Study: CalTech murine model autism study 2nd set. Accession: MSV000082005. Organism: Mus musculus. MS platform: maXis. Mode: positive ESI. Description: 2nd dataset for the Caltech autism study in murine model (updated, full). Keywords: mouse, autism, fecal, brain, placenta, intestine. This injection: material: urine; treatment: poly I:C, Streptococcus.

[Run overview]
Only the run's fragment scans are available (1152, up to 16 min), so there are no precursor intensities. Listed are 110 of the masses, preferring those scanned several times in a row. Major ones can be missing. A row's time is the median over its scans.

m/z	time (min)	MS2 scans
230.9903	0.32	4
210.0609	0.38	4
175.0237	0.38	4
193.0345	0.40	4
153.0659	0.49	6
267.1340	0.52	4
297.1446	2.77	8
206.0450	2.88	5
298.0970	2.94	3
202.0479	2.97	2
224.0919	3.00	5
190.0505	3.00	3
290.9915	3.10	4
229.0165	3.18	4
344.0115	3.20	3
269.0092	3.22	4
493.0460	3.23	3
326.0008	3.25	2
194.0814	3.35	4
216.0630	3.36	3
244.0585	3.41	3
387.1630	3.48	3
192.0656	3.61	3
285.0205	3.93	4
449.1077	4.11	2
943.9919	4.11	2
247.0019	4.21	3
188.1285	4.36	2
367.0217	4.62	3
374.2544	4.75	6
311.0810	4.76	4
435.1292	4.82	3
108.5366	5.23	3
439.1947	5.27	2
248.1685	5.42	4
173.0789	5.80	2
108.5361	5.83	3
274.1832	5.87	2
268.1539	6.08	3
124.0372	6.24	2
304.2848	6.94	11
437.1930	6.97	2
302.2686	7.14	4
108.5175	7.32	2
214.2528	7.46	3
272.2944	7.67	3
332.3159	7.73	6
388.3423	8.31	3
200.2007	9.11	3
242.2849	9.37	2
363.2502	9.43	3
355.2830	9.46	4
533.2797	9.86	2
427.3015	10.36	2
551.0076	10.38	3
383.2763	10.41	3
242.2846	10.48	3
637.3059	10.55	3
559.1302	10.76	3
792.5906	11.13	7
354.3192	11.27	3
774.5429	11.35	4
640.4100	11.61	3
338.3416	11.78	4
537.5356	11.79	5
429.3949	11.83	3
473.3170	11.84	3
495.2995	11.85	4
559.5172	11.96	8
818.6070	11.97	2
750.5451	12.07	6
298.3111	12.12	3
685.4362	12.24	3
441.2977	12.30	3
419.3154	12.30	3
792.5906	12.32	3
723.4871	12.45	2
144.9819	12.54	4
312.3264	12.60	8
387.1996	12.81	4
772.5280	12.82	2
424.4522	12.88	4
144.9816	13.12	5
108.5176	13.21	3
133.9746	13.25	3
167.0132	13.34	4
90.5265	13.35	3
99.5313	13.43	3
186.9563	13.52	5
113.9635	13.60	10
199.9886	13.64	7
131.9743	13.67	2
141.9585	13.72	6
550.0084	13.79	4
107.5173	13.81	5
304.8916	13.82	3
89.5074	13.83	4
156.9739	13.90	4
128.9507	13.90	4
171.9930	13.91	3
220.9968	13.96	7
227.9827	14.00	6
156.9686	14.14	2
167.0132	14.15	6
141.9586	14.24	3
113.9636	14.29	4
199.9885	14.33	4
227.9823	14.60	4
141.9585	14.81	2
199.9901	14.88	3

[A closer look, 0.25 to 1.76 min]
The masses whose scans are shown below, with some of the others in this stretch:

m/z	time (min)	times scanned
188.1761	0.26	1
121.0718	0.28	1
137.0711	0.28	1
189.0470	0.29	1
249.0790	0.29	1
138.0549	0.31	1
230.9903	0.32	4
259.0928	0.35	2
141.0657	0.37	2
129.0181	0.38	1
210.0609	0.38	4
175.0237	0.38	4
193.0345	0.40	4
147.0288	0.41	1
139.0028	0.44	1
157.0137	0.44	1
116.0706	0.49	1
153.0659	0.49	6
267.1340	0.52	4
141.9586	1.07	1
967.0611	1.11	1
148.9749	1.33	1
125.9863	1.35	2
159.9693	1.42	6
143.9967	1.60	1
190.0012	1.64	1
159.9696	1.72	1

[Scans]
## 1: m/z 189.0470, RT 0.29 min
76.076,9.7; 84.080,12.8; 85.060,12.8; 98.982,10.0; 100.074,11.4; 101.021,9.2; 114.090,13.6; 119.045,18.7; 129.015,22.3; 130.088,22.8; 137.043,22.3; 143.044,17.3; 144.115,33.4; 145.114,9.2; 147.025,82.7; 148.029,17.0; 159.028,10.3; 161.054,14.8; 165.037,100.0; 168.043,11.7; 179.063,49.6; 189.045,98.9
No confident match or formula.

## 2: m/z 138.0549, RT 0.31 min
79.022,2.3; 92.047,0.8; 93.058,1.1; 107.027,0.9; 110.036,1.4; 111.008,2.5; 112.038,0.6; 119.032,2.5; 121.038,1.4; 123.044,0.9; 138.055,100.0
Tentative composition C7H8NO2+.

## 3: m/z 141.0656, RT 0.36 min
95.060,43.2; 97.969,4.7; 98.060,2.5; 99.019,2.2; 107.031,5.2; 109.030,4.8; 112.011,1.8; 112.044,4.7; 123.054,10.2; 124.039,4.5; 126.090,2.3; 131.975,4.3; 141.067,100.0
C6H9N2O2+; most likely C6H8N2O2 as [M+H]+. No structure assigned. Estimated probability 0.95.
Possible structures for C6H8N2O2 [M+H]+ (probability):
  Methylimidazoleacetic acid, Cn1cnc(CC(=O)O)c1 (21%)
  5-amino-4-methylidene-2,3-dihydropyrrole-2-carboxylic acid, C=C1CC(C(=O)O)N=C1N (5%)
  something else (74%)
Fragment ions:
  95.060 C5H7N2+ loss of CH2O2
  98.060 C5H8NO+ loss of HNCO
  99.019 C3H3N2O2+ loss of C3H6
  123.054 C6H7N2O+ loss of H2O
  124.039 C6H6NO2+ loss of NH3
  141.067 C6H9N2O2+ (precursor)

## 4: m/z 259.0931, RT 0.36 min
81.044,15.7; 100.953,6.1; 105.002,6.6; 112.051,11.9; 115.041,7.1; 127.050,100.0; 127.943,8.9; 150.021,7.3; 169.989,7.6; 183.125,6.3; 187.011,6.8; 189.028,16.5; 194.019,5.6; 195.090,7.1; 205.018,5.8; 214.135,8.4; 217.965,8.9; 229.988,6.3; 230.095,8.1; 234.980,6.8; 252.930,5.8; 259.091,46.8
The ion is C10H15N2O6+. Estimated probability 0.95.
Fragment ions:
  81.044 C4H5N2+
  127.050 C5H7N2O2+
  189.028 C6H7NO6+•
  259.091 C10H15N2O6+ (precursor)

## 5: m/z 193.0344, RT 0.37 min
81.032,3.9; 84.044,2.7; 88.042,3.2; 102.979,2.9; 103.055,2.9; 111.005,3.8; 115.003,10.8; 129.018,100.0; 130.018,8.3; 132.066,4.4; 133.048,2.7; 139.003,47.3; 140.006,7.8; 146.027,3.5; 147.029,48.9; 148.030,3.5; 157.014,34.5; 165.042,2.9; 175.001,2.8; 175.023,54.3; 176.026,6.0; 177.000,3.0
Tentative: Citric acid (C6H8O7, [M+H]+), O=C(O)CC(O)(CC(=O)O)C(=O)O, or a close isomer.
Fragment ions:
  129.018 C5H5O4+ loss of CH2O2 + H2O
  147.029 C5H7O5+ loss of CH2O2
  157.014 C6H5O5+ loss of 2 H2O
  175.023 C6H7O6+ loss of H2O

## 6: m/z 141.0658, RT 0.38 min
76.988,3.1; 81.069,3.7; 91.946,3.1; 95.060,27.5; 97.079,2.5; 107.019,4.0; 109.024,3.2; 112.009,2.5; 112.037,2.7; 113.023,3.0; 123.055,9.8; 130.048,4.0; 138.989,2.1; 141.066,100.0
C6H9N2O2+; most likely C6H8N2O2 as [M+H]+. No structure assigned. Estimated probability 0.95.
Possible structures for C6H8N2O2 [M+H]+ (probability):
  Methylimidazoleacetic acid, Cn1cnc(CC(=O)O)c1 (11%)
  5-amino-4-methylidene-2,3-dihydropyrrole-2-carboxylic acid, C=C1CC(C(=O)O)N=C1N (3%)
  something else (86%)
Fragment ions:
  95.060 C5H7N2+ loss of CH2O2
  123.055 C6H7N2O+ loss of H2O
  141.066 C6H9N2O2+ (precursor)

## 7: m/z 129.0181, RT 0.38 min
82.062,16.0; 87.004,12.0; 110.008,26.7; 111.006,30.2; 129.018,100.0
Tentative composition C5H5O4+. May be an in-source fragment.

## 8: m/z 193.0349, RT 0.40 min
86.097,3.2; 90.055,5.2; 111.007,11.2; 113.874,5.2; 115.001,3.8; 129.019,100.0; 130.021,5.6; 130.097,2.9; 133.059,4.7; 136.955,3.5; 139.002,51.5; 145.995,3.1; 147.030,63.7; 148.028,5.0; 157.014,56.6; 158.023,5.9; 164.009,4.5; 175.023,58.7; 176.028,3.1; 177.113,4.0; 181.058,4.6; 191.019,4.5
[M+H]+ of Citric acid (C6H8O7); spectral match. O=C(O)CC(O)(CC(=O)O)C(=O)O.
Fragment ions:
  111.007 C5H3O3+
  129.019 C5H5O4+ loss of CH2O2 + H2O
  147.030 C5H7O5+ loss of CH2O2
  157.014 C6H5O5+ loss of 2 H2O
  175.023 C6H7O6+ loss of H2O

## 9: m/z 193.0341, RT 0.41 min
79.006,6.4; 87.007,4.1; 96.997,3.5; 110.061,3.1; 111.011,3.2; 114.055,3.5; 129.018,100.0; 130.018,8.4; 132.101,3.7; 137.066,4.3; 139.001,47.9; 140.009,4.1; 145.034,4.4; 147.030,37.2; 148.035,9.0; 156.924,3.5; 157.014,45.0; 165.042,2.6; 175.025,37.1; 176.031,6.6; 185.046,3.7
Neutral formula C6H8O7 ([M+H]+); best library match Citric acid, SMILES O=C(O)CC(O)(CC(=O)O)C(=O)O.
Fragment ions:
  129.018 C5H5O4+ loss of CH2O2 + H2O
  147.030 C5H7O5+ loss of CH2O2
  157.014 C6H5O5+ loss of 2 H2O
  175.025 C6H7O6+ loss of H2O

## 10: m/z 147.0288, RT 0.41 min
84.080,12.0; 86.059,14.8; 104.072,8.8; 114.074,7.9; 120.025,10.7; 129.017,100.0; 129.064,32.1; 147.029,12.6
Losses from the precursor: H2O to 129.017.

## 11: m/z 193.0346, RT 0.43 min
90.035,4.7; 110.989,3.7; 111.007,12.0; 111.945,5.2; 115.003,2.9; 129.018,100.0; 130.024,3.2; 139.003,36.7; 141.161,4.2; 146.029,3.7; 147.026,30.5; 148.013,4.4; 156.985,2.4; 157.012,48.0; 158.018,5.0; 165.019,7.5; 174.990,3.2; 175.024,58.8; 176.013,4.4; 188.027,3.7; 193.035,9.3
C6H8O7, seen as [M+H]+. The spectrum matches Citric acid, O=C(O)CC(O)(CC(=O)O)C(=O)O (MSI level 2).
Fragment ions:
  111.007 C5H3O3+
  129.018 C5H5O4+ loss of CH2O2 + H2O
  175.024 C6H7O6+ loss of H2O
  193.035 C6H9O7+ (precursor)

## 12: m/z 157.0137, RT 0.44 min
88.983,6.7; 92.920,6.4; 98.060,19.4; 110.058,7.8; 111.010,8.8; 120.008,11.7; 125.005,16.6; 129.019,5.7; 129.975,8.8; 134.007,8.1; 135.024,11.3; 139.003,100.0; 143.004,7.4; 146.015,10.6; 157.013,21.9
The ion is C6H5O5+. Estimated probability 0.97.
Possible structures for C6H4O5 [M+H]+ (probability):
  4,7-dioxo-1,3-dioxepine-2-carbaldehyde, O=CC1OC(=O)C=CC(=O)O1 (9%)
  2,5-Furandicarboxylic acid, O=C(O)c1ccc(C(=O)O)o1 (6%)
  something else (85%)
Fragment ions:
  129.019 C5H5O4+ loss of CO
  157.013 C6H5O5+ (precursor)

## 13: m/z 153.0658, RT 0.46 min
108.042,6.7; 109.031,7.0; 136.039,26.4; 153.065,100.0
C7H9N2O2+; most likely C7H8N2O2 as [M+H]+. No structure assigned. Estimated probability 0.96.
Possible structures for C7H8N2O2 [M+H]+ (probability):
  N1-Methyl-4-pyridone-3-carboxamide, Cn1ccc(=O)c(C(N)=O)c1 (32%)
  4-formyl-1,2-dihydropyridine-5-carboxamide, NC(=O)C1=CNCC=C1C=O (3%)
  something else (65%)
Fragment ions:
  136.039 C7H6NO2+ loss of NH3
  153.065 C7H9N2O2+ (precursor)

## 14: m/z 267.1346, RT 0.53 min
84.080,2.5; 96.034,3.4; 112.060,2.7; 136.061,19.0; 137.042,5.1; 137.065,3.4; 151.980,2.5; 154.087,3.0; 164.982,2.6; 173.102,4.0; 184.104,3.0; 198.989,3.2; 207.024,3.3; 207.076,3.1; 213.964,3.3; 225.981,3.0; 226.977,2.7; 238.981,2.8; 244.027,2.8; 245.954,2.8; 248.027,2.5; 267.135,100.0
No annotation.

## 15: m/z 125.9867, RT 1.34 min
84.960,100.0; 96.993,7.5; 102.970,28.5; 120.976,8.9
Likely calcium adduct ion: CaC3H4NO2+. Estimated probability 0.65.

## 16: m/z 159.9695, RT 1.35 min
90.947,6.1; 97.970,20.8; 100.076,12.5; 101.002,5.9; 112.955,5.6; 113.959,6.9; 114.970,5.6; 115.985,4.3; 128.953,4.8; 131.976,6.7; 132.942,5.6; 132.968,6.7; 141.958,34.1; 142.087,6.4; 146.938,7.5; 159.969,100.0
Tentative composition C4H2NO4S+. This scan alone may not settle the call.

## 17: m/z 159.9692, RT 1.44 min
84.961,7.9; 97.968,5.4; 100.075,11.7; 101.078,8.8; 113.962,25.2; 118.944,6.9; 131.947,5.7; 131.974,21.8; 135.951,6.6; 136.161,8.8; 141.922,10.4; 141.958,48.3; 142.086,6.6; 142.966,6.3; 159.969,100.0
Tentative composition C4H2NO4S+. This scan alone may not settle the call.

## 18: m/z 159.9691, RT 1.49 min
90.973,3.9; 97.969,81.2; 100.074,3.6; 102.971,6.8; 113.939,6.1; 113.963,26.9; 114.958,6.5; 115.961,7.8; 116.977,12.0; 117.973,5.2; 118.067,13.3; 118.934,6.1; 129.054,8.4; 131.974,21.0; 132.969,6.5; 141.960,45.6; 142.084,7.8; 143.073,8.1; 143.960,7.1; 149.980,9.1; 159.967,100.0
Likely inorganic or metal-containing ion. This scan alone may not settle the call. Estimated probability 0.76.

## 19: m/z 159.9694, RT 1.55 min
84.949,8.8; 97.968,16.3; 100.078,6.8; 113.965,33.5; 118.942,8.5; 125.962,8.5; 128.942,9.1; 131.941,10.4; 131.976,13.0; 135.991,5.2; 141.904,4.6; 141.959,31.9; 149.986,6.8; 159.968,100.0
Likely inorganic or metal-containing ion. Estimated probability 0.80.

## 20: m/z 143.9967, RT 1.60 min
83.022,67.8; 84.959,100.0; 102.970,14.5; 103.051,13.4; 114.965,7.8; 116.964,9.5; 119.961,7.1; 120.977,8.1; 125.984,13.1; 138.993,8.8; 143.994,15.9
Likely inorganic or metal-containing ion. Estimated probability 0.80.

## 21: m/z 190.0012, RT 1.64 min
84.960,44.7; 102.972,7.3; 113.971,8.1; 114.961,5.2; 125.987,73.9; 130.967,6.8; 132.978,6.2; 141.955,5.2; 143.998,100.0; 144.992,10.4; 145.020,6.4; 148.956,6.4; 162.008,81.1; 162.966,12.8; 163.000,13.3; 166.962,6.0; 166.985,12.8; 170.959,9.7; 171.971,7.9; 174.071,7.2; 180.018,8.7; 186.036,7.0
Tentative composition C5H5ClN3O3+.

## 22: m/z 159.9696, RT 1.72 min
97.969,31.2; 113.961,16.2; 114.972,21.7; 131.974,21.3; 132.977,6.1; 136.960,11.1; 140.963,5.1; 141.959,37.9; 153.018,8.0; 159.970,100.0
Likely inorganic or metal-containing ion. Estimated probability 0.80.

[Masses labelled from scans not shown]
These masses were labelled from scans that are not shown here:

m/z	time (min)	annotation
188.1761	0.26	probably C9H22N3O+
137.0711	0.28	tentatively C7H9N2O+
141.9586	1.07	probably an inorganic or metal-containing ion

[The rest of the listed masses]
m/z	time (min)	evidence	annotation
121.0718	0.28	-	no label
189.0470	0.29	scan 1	no label
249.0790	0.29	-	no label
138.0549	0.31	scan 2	tentatively C7H8NO2+
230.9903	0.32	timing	probably [M+K]+ of the molecule that gives 193.0345 (putatively Citric acid)
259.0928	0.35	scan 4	C10H15N2O6+
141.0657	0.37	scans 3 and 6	probably C6H8N2O2 [M+H]+
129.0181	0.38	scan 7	tentatively C5H5O4+
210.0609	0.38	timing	probably [M+NH4]+ of the molecule that gives 193.0345 (putatively Citric acid)
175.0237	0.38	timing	probably [M+H-H2O]+ of the molecule that gives 193.0345 (putatively Citric acid)
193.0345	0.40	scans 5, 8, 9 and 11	putatively Citric acid, C6H8O7 [M+H]+
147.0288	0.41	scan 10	no label
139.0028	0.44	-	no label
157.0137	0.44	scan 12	C6H5O5+
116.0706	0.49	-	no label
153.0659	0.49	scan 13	probably C7H8N2O2 [M+H]+
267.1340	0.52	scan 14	no label
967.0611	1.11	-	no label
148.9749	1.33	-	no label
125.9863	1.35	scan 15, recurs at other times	probably a calcium adduct ion (perhaps background, or a peak's tail)
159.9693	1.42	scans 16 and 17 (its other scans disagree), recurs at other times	tentatively C4H2NO4S+ (perhaps background, or a peak's tail)
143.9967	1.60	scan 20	probably an inorganic or metal-containing ion
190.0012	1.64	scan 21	tentatively C5H5ClN3O3+
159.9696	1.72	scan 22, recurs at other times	probably an inorganic or metal-containing ion (perhaps background, or a peak's tail)

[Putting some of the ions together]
- At 0.40 min, 4 masses probably come from one molecule, putatively Citric acid (C6H8O7): 193.0345 [M+H]+, 210.0609 [M+NH4]+, 230.9903 [M+K]+ and 175.0237 [M+H-H2O]+.